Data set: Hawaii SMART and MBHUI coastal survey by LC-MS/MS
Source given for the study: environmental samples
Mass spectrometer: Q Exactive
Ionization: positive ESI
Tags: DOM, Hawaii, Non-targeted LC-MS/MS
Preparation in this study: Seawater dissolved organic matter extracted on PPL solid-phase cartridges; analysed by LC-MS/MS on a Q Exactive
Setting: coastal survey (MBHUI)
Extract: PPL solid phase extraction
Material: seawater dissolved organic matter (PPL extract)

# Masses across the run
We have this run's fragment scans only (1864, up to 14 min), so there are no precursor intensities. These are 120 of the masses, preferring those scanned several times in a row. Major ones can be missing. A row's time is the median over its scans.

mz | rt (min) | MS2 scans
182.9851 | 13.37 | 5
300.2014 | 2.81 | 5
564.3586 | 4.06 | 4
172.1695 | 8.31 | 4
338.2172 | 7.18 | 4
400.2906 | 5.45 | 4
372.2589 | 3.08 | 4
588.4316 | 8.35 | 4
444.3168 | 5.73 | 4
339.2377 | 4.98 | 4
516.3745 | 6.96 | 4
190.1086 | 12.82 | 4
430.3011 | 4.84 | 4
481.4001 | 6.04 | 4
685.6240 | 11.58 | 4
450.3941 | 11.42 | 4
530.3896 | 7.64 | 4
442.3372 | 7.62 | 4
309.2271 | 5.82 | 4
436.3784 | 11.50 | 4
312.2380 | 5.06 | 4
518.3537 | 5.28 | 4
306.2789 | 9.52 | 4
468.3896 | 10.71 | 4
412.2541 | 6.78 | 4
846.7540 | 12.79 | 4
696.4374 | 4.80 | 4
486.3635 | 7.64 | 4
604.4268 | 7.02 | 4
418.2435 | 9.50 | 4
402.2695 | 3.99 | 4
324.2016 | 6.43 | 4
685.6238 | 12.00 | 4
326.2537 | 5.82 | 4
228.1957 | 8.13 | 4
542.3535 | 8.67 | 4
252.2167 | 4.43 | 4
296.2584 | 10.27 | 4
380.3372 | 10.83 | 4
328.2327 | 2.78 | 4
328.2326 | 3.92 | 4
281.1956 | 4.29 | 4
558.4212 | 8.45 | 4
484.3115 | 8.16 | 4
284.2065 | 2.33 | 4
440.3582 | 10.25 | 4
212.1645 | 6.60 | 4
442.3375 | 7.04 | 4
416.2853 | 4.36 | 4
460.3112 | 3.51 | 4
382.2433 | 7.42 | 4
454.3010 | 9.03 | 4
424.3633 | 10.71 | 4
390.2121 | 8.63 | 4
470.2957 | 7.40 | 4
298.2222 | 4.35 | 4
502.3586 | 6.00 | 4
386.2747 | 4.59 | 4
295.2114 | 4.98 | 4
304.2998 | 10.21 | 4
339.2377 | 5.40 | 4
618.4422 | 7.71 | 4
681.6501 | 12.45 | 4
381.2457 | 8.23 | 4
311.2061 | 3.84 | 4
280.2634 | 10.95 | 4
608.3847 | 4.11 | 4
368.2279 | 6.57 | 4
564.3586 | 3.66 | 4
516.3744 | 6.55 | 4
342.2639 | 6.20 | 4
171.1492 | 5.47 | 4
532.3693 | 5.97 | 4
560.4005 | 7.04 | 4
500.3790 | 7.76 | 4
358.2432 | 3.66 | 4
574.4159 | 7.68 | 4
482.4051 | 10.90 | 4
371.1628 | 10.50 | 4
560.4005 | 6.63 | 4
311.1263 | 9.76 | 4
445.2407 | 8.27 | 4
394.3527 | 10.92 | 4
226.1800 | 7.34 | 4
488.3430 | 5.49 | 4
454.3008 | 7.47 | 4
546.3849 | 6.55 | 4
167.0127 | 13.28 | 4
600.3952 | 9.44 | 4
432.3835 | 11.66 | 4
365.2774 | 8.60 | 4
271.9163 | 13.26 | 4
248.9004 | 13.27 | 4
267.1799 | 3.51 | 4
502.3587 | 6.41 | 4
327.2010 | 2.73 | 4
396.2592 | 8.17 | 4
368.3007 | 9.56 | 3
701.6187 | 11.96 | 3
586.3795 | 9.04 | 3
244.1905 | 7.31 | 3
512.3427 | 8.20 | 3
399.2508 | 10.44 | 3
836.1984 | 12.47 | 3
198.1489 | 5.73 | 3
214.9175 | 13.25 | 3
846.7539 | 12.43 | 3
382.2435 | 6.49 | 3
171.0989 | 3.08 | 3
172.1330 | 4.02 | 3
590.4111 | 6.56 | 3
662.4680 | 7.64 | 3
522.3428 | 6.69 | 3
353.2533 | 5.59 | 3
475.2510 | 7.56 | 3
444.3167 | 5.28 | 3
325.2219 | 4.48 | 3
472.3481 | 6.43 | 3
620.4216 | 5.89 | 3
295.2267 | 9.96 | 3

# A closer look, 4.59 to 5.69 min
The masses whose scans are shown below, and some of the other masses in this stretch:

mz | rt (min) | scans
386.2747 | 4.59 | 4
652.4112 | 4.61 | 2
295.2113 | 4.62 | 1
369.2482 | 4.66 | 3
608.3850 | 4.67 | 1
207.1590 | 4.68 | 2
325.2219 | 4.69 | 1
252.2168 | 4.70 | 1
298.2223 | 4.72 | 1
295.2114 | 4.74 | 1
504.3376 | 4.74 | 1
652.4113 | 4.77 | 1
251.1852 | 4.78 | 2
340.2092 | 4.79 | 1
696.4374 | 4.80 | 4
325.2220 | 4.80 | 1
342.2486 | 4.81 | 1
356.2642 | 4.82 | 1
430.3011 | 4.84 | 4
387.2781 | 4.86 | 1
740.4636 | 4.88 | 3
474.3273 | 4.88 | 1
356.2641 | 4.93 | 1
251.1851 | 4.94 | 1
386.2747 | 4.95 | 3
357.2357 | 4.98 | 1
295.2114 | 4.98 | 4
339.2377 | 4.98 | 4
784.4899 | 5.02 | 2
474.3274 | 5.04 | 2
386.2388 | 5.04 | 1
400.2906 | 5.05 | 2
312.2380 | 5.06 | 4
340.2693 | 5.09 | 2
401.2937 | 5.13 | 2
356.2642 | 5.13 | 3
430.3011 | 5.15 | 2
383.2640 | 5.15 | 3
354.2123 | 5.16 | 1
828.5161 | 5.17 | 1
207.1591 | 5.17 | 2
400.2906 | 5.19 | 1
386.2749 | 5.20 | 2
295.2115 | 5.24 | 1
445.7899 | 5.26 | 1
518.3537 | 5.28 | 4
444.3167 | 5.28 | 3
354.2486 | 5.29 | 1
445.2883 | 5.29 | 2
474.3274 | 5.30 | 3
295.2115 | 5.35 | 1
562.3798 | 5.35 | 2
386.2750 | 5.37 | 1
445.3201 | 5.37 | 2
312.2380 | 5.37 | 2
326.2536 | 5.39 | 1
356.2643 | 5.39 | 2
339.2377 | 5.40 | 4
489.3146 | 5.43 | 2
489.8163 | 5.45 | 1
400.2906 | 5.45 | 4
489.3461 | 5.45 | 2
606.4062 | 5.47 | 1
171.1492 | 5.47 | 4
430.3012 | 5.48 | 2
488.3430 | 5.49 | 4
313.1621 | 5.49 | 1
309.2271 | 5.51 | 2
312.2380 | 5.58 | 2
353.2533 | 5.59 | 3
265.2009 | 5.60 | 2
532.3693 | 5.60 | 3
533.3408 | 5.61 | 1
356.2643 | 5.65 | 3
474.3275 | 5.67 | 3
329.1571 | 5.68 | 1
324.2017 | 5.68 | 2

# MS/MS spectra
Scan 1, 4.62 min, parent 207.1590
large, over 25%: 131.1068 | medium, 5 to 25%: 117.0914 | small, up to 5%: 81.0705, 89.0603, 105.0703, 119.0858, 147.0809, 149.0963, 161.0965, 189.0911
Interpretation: C10H23O4+; most likely C10H22O4 as [M+H]+. No structure assigned. Class: Organooxygen compounds.
Possible structures for C10H22O4 [M+H]+ (probability):
  0.16 COCC(C)OCC(C)OCC(C)O
  0.04 3-[3-(3-methoxypropoxy)propoxy]propan-1-ol, COCCCOCCCOCCCO
  0.80 other
Peak formulas, by exact mass:
  81.0705: C6H9+
  89.0603: C4H9O2+
  105.0703: C8H9+
  117.0914: C6H13O2+ (loss of C4H10O2)
  119.0858: C9H11+
  131.1068: C7H15O2+ (loss of C3H8O2)

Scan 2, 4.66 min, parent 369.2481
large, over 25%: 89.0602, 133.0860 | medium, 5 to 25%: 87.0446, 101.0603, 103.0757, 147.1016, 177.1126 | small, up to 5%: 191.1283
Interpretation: C17H37O8+; most likely C17H36O8 as [M+H]+. No structure assigned. Class: Organooxygen compounds.
Peak formulas, by exact mass:
  87.0446: C4H7O2+
  89.0602: C4H9O2+
  101.0603: C5H9O2+
  103.0757: C5H11O2+
  133.0860: C6H13O3+
  147.1016: C7H15O3+
  177.1126: C8H17O4+
  191.1283: C9H19O4+

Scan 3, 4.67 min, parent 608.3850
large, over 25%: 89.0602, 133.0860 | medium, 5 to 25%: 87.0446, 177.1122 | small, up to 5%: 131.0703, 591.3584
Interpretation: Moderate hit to HO-PEG13-OH, OCCOCCOCCOCCOCCOCCOCCOCCOCCOCCOCCOCCOCCO; C26H54O14 as [M+NH4]+. The formula is firmer than the structure.
Peak formulas, by exact mass:
  87.0446: C4H7O2+
  89.0602: C4H9O2+
  133.0860: C6H13O3+
  177.1122: C8H17O4+

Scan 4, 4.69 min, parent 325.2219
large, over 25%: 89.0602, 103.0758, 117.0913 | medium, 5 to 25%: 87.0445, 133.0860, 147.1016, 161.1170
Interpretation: C15H33O7+; most likely C15H32O7 as [M+H]+. No structure assigned. Class: Organooxygen compounds.
Peak formulas, by exact mass:
  87.0445: C4H7O2+
  89.0602: C4H9O2+
  103.0758: C5H11O2+
  117.0913: C6H13O2+
  133.0860: C6H13O3+
  147.1016: C7H15O3+
  161.1170: C8H17O3+

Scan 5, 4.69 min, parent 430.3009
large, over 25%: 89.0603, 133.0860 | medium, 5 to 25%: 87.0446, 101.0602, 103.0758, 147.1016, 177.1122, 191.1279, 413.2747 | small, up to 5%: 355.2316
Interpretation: C19H44NO9+; most likely C19H40O9 as [M+NH4]+. No structure assigned. Class: Organooxygen compounds.
Peak formulas, by exact mass:
  87.0446: C4H7O2+
  89.0603: C4H9O2+
  101.0602: C5H9O2+
  103.0758: C5H11O2+
  133.0860: C6H13O3+
  147.1016: C7H15O3+
  177.1122: C8H17O4+
  191.1279: C9H19O4+
  413.2747: C19H41O9+ (loss of NH3)

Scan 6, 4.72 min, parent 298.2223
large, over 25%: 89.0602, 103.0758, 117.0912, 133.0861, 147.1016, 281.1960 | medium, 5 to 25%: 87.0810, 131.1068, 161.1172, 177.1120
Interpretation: C13H32NO6+; most likely C13H28O6 as [M+NH4]+. No structure assigned. Class: Organooxygen compounds.
Possible structures for C13H28O6 [M+NH4]+ (probability):
  0.09 OCCCOCCCOCCCOCCOCCO (in silico)
  0.03 OCCCOCC(COCCCO)COCCCO
  0.03 COCCOCCCOCCOCCOCCOC (in silico)
  0.03 OCCCOCCCOCCOCCOCCCO (in silico)
  0.82 other
Peak formulas, by exact mass:
  87.0810: C5H11O+
  89.0602: C4H9O2+
  103.0758: C5H11O2+
  117.0912: C6H13O2+
  131.1068: C7H15O2+
  133.0861: C6H13O3+
  147.1016: C7H15O3+
  161.1172: C8H17O3+
  281.1960: C13H29O6+ (loss of NH3)

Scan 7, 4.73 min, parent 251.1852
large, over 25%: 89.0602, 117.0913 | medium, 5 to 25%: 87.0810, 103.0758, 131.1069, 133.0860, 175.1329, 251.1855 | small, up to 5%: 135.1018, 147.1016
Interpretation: C12H27O5+; most likely C12H26O5 as [M+H]+. No structure assigned. Class: Organooxygen compounds.
Peak formulas, by exact mass:
  87.0810: C5H11O+
  89.0602: C4H9O2+
  103.0758: C5H11O2+
  117.0913: C6H13O2+
  131.1069: C7H15O2+
  133.0860: C6H13O3+
  147.1016: C7H15O3+
  175.1329: C9H19O3+ (loss of C3H8O2)
  251.1855: precursor

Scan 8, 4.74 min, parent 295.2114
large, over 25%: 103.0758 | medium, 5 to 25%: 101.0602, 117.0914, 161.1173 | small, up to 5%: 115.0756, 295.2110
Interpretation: C14H31O6+; most likely C14H30O6 as [M+H]+. No structure assigned. Class: Organooxygen compounds.
Possible structures for C14H30O6 [M+H]+ (probability):
  0.14 CC(O)COC(C)COC(C)COC(C)COCCO (in silico)
  0.03 CC(O)COCC(C)OCCOC(C)COCC(C)O
  0.83 other
Peak formulas, by exact mass:
  101.0602: C5H9O2+
  103.0758: C5H11O2+
  117.0914: C6H13O2+
  161.1173: C8H17O3+
  295.2110: precursor

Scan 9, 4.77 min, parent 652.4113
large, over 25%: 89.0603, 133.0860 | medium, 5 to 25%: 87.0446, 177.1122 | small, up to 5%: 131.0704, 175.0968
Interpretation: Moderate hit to HO-PEG14-OH, OCCOCCOCCOCCOCCOCCOCCOCCOCCOCCOCCOCCOCCOCCO; C28H58O15 as [M+NH4]+. The formula is firmer than the structure.
Peak formulas, by exact mass:
  87.0446: C4H7O2+
  89.0603: C4H9O2+
  131.0704: C6H11O3+
  133.0860: C6H13O3+
  175.0968: C8H15O4+
  177.1122: C8H17O4+

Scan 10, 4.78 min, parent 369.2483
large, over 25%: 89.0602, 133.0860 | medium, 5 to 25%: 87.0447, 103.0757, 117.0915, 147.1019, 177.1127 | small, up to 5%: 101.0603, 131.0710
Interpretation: C17H37O8+; most likely C17H36O8 as [M+H]+. No structure assigned. Class: Organooxygen compounds.
Peak formulas, by exact mass:
  87.0447: C4H7O2+
  89.0602: C4H9O2+
  101.0603: C5H9O2+
  103.0757: C5H11O2+
  117.0915: C6H13O2+
  133.0860: C6H13O3+
  147.1019: C7H15O3+
  177.1127: C8H17O4+

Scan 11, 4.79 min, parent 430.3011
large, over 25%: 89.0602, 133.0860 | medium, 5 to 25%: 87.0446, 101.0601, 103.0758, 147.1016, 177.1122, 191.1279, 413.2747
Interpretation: C19H44NO9+; most likely C19H40O9 as [M+NH4]+. No structure assigned. Class: Organooxygen compounds.
Peak formulas, by exact mass:
  87.0446: C4H7O2+
  89.0602: C4H9O2+
  101.0601: C5H9O2+
  103.0758: C5H11O2+
  133.0860: C6H13O3+
  147.1016: C7H15O3+
  177.1122: C8H17O4+
  191.1279: C9H19O4+
  413.2747: C19H41O9+ (loss of NH3)

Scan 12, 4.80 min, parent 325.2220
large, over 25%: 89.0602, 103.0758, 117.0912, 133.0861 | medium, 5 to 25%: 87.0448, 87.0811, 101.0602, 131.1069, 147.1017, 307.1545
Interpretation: Composition C15H33O7+; not identified further. Class: Organooxygen compounds.
Peak formulas, by exact mass:
  87.0448: C4H7O2+
  87.0811: C5H11O+
  89.0602: C4H9O2+
  101.0602: C5H9O2+
  103.0758: C5H11O2+
  117.0912: C6H13O2+
  131.1069: C7H15O2+
  133.0861: C6H13O3+
  147.1017: C7H15O3+

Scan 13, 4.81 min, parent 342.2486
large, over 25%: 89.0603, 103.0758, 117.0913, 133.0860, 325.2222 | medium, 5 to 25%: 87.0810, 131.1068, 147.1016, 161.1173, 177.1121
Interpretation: C15H36NO7+; most likely C15H32O7 as [M+NH4]+. No structure assigned. Class: Organooxygen compounds.
Possible structures for C15H32O7 [M+NH4]+ (probability):
  0.06 OCCCOCCCOCCCOCCOCCOCCO (in silico)
  0.04 CC(O)COC(C)COC(C)COCCOCCOCCO (in silico)
  0.04 CC(CO)OCC(C)OCC(C)OCCOCCOCCO (in silico)
  0.86 other
Peak formulas, by exact mass:
  87.0810: C5H11O+
  89.0603: C4H9O2+
  103.0758: C5H11O2+
  117.0913: C6H13O2+
  131.1068: C7H15O2+
  133.0860: C6H13O3+
  147.1016: C7H15O3+
  161.1173: C8H17O3+
  177.1121: C8H17O4+
  325.2222: C15H33O7+ (loss of NH3)

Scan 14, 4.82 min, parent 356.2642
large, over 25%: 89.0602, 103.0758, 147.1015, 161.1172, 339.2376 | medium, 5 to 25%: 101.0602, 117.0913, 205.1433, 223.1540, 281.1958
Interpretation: C16H38NO7+; most likely C16H34O7 as [M+NH4]+. No structure assigned. Class: Organooxygen compounds.
Possible structures for C16H34O7 [M+NH4]+ (probability):
  0.07 OCCCOCCCOCCCOCCCOCCOCCO (in silico)
  0.04 CC(O)COC(C)COC(C)COC(C)COCCOCCO
  0.89 other
Peak formulas, by exact mass:
  89.0602: C4H9O2+
  101.0602: C5H9O2+
  103.0758: C5H11O2+
  117.0913: C6H13O2+
  147.1015: C7H15O3+
  161.1172: C8H17O3+
  223.1540: C10H23O5+
  281.1958: C13H29O6+ (loss of C3H9NO)

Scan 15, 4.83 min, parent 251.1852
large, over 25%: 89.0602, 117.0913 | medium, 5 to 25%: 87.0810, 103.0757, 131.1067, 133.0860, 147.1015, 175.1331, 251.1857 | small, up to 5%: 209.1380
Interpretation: C12H27O5+; most likely C12H26O5 as [M+H]+. No structure assigned. Class: Organooxygen compounds.
Possible structures for C12H26O5 [M+H]+ (probability):
  0.25 3-[2-[2-(2-propoxyethoxy)ethoxy]ethoxy]propan-1-ol, CCCOCCOCCOCCOCCCO
  0.10 1-(2-methoxyethoxy)-3-[3-(2-methoxyethoxy)propoxy]propane, COCCOCCCOCCCOCCOC
  0.04 1-[2-[2-[2-(2-methoxyethoxy)ethoxy]ethoxy]ethoxy]propane, CCCOCCOCCOCCOCCOC
  0.61 other
Peak formulas, by exact mass:
  87.0810: C5H11O+
  89.0602: C4H9O2+
  103.0757: C5H11O2+
  117.0913: C6H13O2+
  131.1067: C7H15O2+
  133.0860: C6H13O3+
  147.1015: C7H15O3+
  175.1331: C9H19O3+ (loss of C3H8O2)
  251.1857: precursor

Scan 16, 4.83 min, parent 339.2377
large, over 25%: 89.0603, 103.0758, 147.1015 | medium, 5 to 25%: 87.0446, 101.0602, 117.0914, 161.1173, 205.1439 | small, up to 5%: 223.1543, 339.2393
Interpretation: C16H35O7+; most likely C16H34O7 as [M+H]+. No structure assigned.
Peak formulas, by exact mass:
  87.0446: C4H7O2+
  89.0603: C4H9O2+
  101.0602: C5H9O2+
  103.0758: C5H11O2+
  117.0914: C6H13O2+
  147.1015: C7H15O3+
  161.1173: C8H17O3+
  205.1439: C10H21O4+
  223.1543: C10H23O5+
  339.2393: precursor

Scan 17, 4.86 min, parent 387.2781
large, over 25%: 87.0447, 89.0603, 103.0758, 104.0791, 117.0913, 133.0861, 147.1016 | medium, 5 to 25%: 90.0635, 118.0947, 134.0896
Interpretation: C17H40NO8+; most likely C17H36O8 as [M+NH4]+. No structure assigned. Class: Organooxygen compounds. What was isolated is the M+1 isotope of that ion.

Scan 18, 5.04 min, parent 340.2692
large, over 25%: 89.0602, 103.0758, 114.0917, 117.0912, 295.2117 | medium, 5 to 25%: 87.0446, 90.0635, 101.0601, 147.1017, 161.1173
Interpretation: Ion formula probably C16H38NO6+.
Peak formulas, by exact mass:
  87.0446: C4H7O2+
  89.0602: C4H9O2+
  101.0601: C5H9O2+
  103.0758: C5H11O2+
  117.0912: C6H13O2+
  147.1017: C7H15O3+
  161.1173: C8H17O3+
  295.2117: C14H31O6+ (loss of C2H7N)

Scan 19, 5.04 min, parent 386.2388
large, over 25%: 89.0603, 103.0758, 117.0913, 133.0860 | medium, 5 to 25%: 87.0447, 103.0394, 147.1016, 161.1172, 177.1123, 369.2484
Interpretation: Low-mass fragments fit 147.1016 C7H15O3+, 133.0860 C6H13O3+, 117.0913 C6H13O2+, 103.0758 C5H11O2+, 103.0394 C4H7O3+, 89.0603 C4H9O2+, 87.0447 C4H7O2+. Formula candidates: C16H36NO9+ 0.41. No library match.

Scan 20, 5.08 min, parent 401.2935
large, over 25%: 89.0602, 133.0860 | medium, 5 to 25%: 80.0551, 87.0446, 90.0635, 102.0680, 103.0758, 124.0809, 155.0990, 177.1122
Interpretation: C18H42NO8+; most likely C18H38O8 as [M+NH4]+. No structure assigned. Class: Organooxygen compounds. What was isolated is the M+1 isotope of that ion.

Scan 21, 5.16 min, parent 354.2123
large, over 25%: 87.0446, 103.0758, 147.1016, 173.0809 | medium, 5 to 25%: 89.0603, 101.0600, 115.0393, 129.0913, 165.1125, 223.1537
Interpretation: Ion formula probably C15H32NO8+. This spectrum alone may not be enough to confirm it.
Peak formulas, by exact mass:
  87.0446: C4H7O2+
  89.0603: C4H9O2+
  101.0600: C5H9O2+
  103.0758: C5H11O2+
  115.0393: C5H7O3+
  129.0913: C7H13O2+
  147.1016: C7H15O3+
  165.1125: C7H17O4+
  173.0809: C8H13O4+
  223.1537: C10H23O5+

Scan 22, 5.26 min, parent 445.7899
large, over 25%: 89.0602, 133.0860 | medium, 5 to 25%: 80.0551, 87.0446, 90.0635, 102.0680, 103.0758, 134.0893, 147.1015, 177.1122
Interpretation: Low-mass fragments fit 133.0860 C6H13O3+, 103.0758 C5H11O2+, 89.0602 C4H9O2+, 87.0446 C4H7O2+. No confident formula. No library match.

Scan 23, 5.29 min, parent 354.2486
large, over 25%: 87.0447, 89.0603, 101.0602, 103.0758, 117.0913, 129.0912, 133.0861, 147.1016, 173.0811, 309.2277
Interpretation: Ion formula probably C16H36NO7+.
Peak formulas, by exact mass:
  87.0447: C4H7O2+
  89.0603: C4H9O2+
  101.0602: C5H9O2+
  103.0758: C5H11O2+
  117.0913: C6H13O2+
  129.0912: C7H13O2+
  133.0861: C6H13O3+
  147.1016: C7H15O3+
  173.0811: C8H13O4+
  309.2277: C15H33O6+ (loss of CH3NO)

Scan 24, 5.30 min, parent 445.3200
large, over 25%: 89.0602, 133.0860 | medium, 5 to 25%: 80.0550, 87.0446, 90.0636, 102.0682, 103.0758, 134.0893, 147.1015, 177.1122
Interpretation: C20H46NO9+; most likely C20H42O9 as [M+NH4]+. No structure assigned. Class: Organooxygen compounds. What was isolated is the M+1 isotope of that ion.

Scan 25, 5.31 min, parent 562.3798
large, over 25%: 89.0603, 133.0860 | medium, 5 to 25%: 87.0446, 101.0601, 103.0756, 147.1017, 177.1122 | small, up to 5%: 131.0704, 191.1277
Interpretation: C25H56NO12+; most likely C25H52O12 as [M+NH4]+. No structure assigned. Class: Organooxygen compounds.
Possible structures for C25H52O12 [M+NH4]+ (probability):
  0.06 CC(C)OCCOCCOCCOCCOCCOCCOCCOCCOCCOCCOCCO
  0.05 CCOCCOCCOCCOCCOCCOCCOCCOCCOCCOCCOCCOC
  0.04 CC(COCCOCCOCCOCCOCCO)OCC(C)OCC(C)OCCOCCOCCO (in silico)
  0.85 other
Peak formulas, by exact mass:
  87.0446: C4H7O2+
  89.0603: C4H9O2+
  101.0601: C5H9O2+
  103.0756: C5H11O2+
  133.0860: C6H13O3+
  147.1017: C7H15O3+
  177.1122: C8H17O4+
  191.1277: C9H19O4+

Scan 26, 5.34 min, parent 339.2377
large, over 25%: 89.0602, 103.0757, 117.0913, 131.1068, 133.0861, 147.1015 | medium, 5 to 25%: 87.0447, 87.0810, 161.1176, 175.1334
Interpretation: C16H35O7+; most likely C16H34O7 as [M+H]+. No structure assigned.
Peak formulas, by exact mass:
  87.0447: C4H7O2+
  87.0810: C5H11O+
  89.0602: C4H9O2+
  103.0757: C5H11O2+
  117.0913: C6H13O2+
  131.1068: C7H15O2+
  133.0861: C6H13O3+
  147.1015: C7H15O3+
  161.1176: C8H17O3+
  175.1334: C9H19O3+

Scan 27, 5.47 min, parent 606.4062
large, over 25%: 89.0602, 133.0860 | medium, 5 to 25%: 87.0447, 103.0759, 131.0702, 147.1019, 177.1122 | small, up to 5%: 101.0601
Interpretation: C27H60NO13+; most likely C27H56O13 as [M+NH4]+. No structure assigned. Class: Organooxygen compounds.
Peak formulas, by exact mass:
  87.0447: C4H7O2+
  89.0602: C4H9O2+
  101.0601: C5H9O2+
  103.0759: C5H11O2+
  131.0702: C6H11O3+
  133.0860: C6H13O3+
  147.1019: C7H15O3+
  177.1122: C8H17O4+

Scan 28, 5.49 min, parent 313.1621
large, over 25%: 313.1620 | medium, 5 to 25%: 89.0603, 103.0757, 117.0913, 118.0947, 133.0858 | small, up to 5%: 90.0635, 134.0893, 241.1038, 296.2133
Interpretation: Low-mass fragments fit 133.0858 C6H13O3+, 117.0913 C6H13O2+, 103.0757 C5H11O2+, 89.0603 C4H9O2+. No confident formula. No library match.

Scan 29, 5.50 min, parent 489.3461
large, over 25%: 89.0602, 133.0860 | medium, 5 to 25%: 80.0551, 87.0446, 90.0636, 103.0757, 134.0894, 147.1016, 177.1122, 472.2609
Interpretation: C22H50NO10+; most likely C22H46O10 as [M+NH4]+. No structure assigned. Class: Organooxygen compounds. What was isolated is the M+1 isotope of that ion.

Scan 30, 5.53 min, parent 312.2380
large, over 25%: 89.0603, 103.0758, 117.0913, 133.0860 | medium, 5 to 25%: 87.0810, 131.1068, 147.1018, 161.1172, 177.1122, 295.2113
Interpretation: C14H34NO6+; most likely C14H30O6 as [M+NH4]+. No structure assigned. Class: Organooxygen compounds.
Possible structures for C14H30O6 [M+NH4]+ (probability):
  0.10 OCCCOCCCOCCCOCCOCCCO (in silico)
  0.03 OCCCOCCCOCCCOCCCOCCO (in silico)
  0.87 other
Peak formulas, by exact mass:
  87.0810: C5H11O+
  89.0603: C4H9O2+
  103.0758: C5H11O2+
  117.0913: C6H13O2+
  131.1068: C7H15O2+
  133.0860: C6H13O3+
  147.1018: C7H15O3+
  161.1172: C8H17O3+

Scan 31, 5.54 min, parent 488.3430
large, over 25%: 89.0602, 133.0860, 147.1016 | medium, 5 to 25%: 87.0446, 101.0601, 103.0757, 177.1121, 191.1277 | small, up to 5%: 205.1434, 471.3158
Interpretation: C22H50NO10+; most likely C22H46O10 as [M+NH4]+. No structure assigned. Class: Organooxygen compounds.
Possible structures for C22H46O10 [M+NH4]+ (probability):
  0.28 CCCOCCOCCOCCOCCOCCOCCOCCOCCOCCOC
  0.11 COCCOCCOCCOCCOCCOCCOCCOCCOCCOC(C)C
  0.61 other
Peak formulas, by exact mass:
  87.0446: C4H7O2+
  89.0602: C4H9O2+
  101.0601: C5H9O2+
  103.0757: C5H11O2+
  133.0860: C6H13O3+
  147.1016: C7H15O3+
  177.1121: C8H17O4+
  191.1277: C9H19O4+

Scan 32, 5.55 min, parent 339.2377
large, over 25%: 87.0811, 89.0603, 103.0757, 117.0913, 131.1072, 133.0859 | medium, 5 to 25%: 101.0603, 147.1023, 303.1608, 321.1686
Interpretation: C16H35O7+; most likely C16H34O7 as [M+H]+. No structure assigned.
Possible structures for C16H34O7 [M+H]+ (probability):
  0.10 COCCOCCCCCOCCOCCOCCOCCO
  0.90 other
Peak formulas, by exact mass:
  87.0811: C5H11O+
  89.0603: C4H9O2+
  101.0603: C5H9O2+
  103.0757: C5H11O2+
  117.0913: C6H13O2+
  131.1072: C7H15O2+
  133.0859: C6H13O3+
  147.1023: C7H15O3+

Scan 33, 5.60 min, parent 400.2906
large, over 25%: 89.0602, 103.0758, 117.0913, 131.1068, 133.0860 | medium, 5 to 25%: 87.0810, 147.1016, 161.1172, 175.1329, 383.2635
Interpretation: C18H42NO8+; most likely C18H38O8 as [M+NH4]+. No structure assigned. Class: Organooxygen compounds.
Peak formulas, by exact mass:
  87.0810: C5H11O+
  89.0602: C4H9O2+
  103.0758: C5H11O2+
  117.0913: C6H13O2+
  131.1068: C7H15O2+
  133.0860: C6H13O3+
  147.1016: C7H15O3+
  161.1172: C8H17O3+
  175.1329: C9H19O3+

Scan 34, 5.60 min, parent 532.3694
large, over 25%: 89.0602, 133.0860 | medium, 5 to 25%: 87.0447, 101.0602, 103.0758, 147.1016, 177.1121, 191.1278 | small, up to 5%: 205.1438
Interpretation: C24H54NO11+; most likely C24H50O11 as [M+NH4]+. No structure assigned. Class: Organooxygen compounds.
Possible structures for C24H50O11 [M+NH4]+ (probability):
  0.11 COCCOCCOCCOCCOCCOCCOCCOCCOCCOCCOC(C)C
  0.89 other
Peak formulas, by exact mass:
  87.0447: C4H7O2+
  89.0602: C4H9O2+
  101.0602: C5H9O2+
  103.0758: C5H11O2+
  133.0860: C6H13O3+
  147.1016: C7H15O3+
  177.1121: C8H17O4+
  191.1278: C9H19O4+

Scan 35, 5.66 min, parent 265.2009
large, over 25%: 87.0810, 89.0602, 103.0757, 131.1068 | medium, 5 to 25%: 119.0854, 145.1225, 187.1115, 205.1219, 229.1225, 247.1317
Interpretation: C13H29O5+; most likely C13H28O5 as [M+H]+. No structure assigned. Class: Organooxygen compounds.
Peak formulas, by exact mass:
  87.0810: C5H11O+
  89.0602: C4H9O2+
  103.0757: C5H11O2+
  119.0854: C9H11+
  131.1068: C7H15O2+
  145.1225: C8H17O2+

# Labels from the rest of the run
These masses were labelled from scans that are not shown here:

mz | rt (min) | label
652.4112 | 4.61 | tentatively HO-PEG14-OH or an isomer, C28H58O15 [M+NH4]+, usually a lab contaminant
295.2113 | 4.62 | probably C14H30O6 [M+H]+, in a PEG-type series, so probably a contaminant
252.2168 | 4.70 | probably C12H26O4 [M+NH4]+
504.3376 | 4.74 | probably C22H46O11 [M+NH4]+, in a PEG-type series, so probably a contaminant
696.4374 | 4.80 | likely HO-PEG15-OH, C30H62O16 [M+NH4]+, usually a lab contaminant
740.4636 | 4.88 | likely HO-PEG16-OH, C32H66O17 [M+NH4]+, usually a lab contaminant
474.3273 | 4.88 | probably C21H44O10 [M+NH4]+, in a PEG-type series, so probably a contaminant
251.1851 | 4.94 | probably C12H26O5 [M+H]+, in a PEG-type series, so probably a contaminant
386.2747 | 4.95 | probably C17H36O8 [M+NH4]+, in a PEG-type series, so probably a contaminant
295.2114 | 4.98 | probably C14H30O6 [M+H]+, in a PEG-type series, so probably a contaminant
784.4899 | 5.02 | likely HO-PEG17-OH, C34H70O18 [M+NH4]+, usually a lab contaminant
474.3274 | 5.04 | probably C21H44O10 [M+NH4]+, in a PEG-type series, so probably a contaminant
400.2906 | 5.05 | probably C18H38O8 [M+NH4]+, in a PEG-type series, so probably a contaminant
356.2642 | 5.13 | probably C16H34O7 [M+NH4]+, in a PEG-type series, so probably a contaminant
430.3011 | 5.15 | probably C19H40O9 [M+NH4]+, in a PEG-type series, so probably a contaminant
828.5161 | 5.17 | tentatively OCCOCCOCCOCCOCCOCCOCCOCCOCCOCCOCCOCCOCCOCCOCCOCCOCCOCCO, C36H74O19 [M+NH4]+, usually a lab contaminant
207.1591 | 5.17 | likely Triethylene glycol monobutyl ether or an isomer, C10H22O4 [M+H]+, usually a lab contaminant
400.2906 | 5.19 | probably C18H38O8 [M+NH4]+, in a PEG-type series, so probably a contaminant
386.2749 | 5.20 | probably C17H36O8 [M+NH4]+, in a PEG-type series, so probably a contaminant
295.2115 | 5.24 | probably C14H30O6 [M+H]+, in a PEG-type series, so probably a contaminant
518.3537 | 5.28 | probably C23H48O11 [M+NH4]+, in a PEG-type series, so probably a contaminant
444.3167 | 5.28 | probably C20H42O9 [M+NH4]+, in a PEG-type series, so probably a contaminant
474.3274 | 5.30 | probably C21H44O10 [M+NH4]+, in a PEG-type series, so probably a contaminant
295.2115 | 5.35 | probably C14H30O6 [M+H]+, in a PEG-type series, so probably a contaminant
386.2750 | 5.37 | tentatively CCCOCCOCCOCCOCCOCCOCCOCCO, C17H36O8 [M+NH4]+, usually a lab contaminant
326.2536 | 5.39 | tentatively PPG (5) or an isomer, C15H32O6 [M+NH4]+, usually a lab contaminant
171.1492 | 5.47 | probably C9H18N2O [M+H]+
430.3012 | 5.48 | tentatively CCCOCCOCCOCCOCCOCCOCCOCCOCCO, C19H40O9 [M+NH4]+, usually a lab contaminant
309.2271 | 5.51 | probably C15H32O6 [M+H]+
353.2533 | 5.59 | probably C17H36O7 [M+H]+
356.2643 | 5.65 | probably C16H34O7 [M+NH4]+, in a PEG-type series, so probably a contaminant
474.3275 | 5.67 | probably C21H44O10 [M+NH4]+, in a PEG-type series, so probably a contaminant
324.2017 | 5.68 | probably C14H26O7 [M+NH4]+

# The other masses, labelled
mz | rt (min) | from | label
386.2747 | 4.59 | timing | probably [M+NH4]+ of the molecule that gives 369.2482 (C17H36O8), in a PEG-type series, so probably a contaminant
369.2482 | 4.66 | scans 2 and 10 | probably C17H36O8 [M+H]+, in a PEG-type series, so probably a contaminant
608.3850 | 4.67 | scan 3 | tentatively HO-PEG13-OH or an isomer, C26H54O14 [M+NH4]+, usually a lab contaminant
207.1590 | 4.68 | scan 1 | probably C10H22O4 [M+H]+, in a PEG-type series, so probably a contaminant
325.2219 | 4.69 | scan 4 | probably C15H32O7 [M+H]+, in a PEG-type series, so probably a contaminant
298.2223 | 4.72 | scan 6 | probably C13H28O6 [M+NH4]+
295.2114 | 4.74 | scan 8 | probably C14H30O6 [M+H]+, in a PEG-type series, so probably a contaminant
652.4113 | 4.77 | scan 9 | tentatively HO-PEG14-OH or an isomer, C28H58O15 [M+NH4]+, usually a lab contaminant
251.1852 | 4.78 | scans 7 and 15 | probably C12H26O5 [M+H]+, in a PEG-type series, so probably a contaminant
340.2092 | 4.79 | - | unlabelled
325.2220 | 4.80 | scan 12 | C15H33O7+, in a PEG-type series, so probably a contaminant
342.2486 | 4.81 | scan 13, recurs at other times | probably C15H32O7 [M+NH4]+ (perhaps background, or a peak's tail)
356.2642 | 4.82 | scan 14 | probably C16H34O7 [M+NH4]+, in a PEG-type series, so probably a contaminant
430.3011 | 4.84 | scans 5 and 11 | probably C19H40O9 [M+NH4]+, in a PEG-type series, so probably a contaminant
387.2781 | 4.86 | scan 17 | perhaps an isotope peak of C17H40NO8+
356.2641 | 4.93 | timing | probably [M+NH4]+ of the molecule that gives 339.2377 (C16H34O7), in a PEG-type series, so probably a contaminant
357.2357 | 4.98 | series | probably a PEG-type polymer or detergent, in a series 44.026 Da apart in neutral mass
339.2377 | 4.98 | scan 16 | probably C16H34O7 [M+H]+, in a PEG-type series, so probably a contaminant
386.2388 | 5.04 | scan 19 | unlabelled
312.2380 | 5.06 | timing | probably [M+NH4]+ of the molecule that gives 295.2114 (C14H30O6), in a PEG-type series, so probably a contaminant
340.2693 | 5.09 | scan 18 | tentatively C16H38NO6+
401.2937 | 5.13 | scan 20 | perhaps an isotope peak of C18H42NO8+
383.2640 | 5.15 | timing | probably [M+H]+ of the molecule that gives 400.2906 (C18H38O8), in a PEG-type series, so probably a contaminant
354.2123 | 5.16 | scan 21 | tentatively C15H32NO8+
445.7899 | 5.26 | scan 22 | unlabelled
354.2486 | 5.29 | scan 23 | tentatively C16H36NO7+
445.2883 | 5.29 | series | probably a PEG-type polymer or detergent, in a series 44.026 Da apart in neutral mass
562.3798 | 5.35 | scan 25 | probably C25H52O12 [M+NH4]+, in a PEG-type series, so probably a contaminant
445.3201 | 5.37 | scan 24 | perhaps an isotope peak of C20H46NO9+
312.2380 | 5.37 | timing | probably [M+NH4]+ of the molecule that gives 295.2115 (C14H30O6), in a PEG-type series, so probably a contaminant
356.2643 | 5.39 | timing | probably [M+NH4]+ of the molecule that gives 339.2377 (C16H34O7), in a PEG-type series, so probably a contaminant
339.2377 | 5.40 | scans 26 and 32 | probably C16H34O7 [M+H]+, in a PEG-type series, so probably a contaminant
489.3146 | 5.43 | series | probably a PEG-type polymer or detergent, in a series 44.026 Da apart in neutral mass
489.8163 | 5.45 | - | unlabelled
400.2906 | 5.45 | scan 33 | probably C18H38O8 [M+NH4]+, in a PEG-type series, so probably a contaminant
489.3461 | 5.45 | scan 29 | perhaps an isotope peak of C22H50NO10+
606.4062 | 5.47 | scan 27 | probably C27H56O13 [M+NH4]+, in a PEG-type series, so probably a contaminant
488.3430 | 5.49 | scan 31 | probably C22H46O10 [M+NH4]+, in a PEG-type series, so probably a contaminant
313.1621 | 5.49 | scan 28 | unlabelled
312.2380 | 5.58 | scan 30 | probably C14H30O6 [M+NH4]+, in a PEG-type series, so probably a contaminant
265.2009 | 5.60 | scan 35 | probably C13H28O5 [M+H]+
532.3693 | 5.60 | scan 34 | probably C24H50O11 [M+NH4]+, in a PEG-type series, so probably a contaminant
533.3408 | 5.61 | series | probably a PEG-type polymer or detergent, in a series 44.026 Da apart in neutral mass
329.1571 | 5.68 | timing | probably [M+Na]+ of the molecule that gives 324.2017 (C14H26O7)

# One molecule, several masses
- At 4.66 min, 2 masses probably come from one molecule, C17H36O8, in a PEG-type series, so probably a contaminant: 369.2482 [M+H]+ and 386.2747 [M+NH4]+.
- At 4.98 min, 2 masses probably come from one molecule, C14H30O6, in a PEG-type series, so probably a contaminant: 295.2114 [M+H]+ and 312.2380 [M+NH4]+.
- At 4.98 min, 2 masses probably come from one molecule, C16H34O7, in a PEG-type series, so probably a contaminant: 339.2377 [M+H]+ and 356.2641 [M+NH4]+.
- At 5.19 min, 2 masses probably come from one molecule, C18H38O8, in a PEG-type series, so probably a contaminant: 400.2906 [M+NH4]+ and 383.2640 [M+H]+.
- At 5.35 min, 2 masses probably come from one molecule, C14H30O6, in a PEG-type series, so probably a contaminant: 295.2115 [M+H]+ and 312.2380 [M+NH4]+.
- At 5.40 min, 2 masses probably come from one molecule, C16H34O7, in a PEG-type series, so probably a contaminant: 339.2377 [M+H]+ and 356.2643 [M+NH4]+.
- At 5.68 min, 2 masses probably come from one molecule, C14H26O7: 324.2017 [M+NH4]+ and 329.1571 [M+Na]+.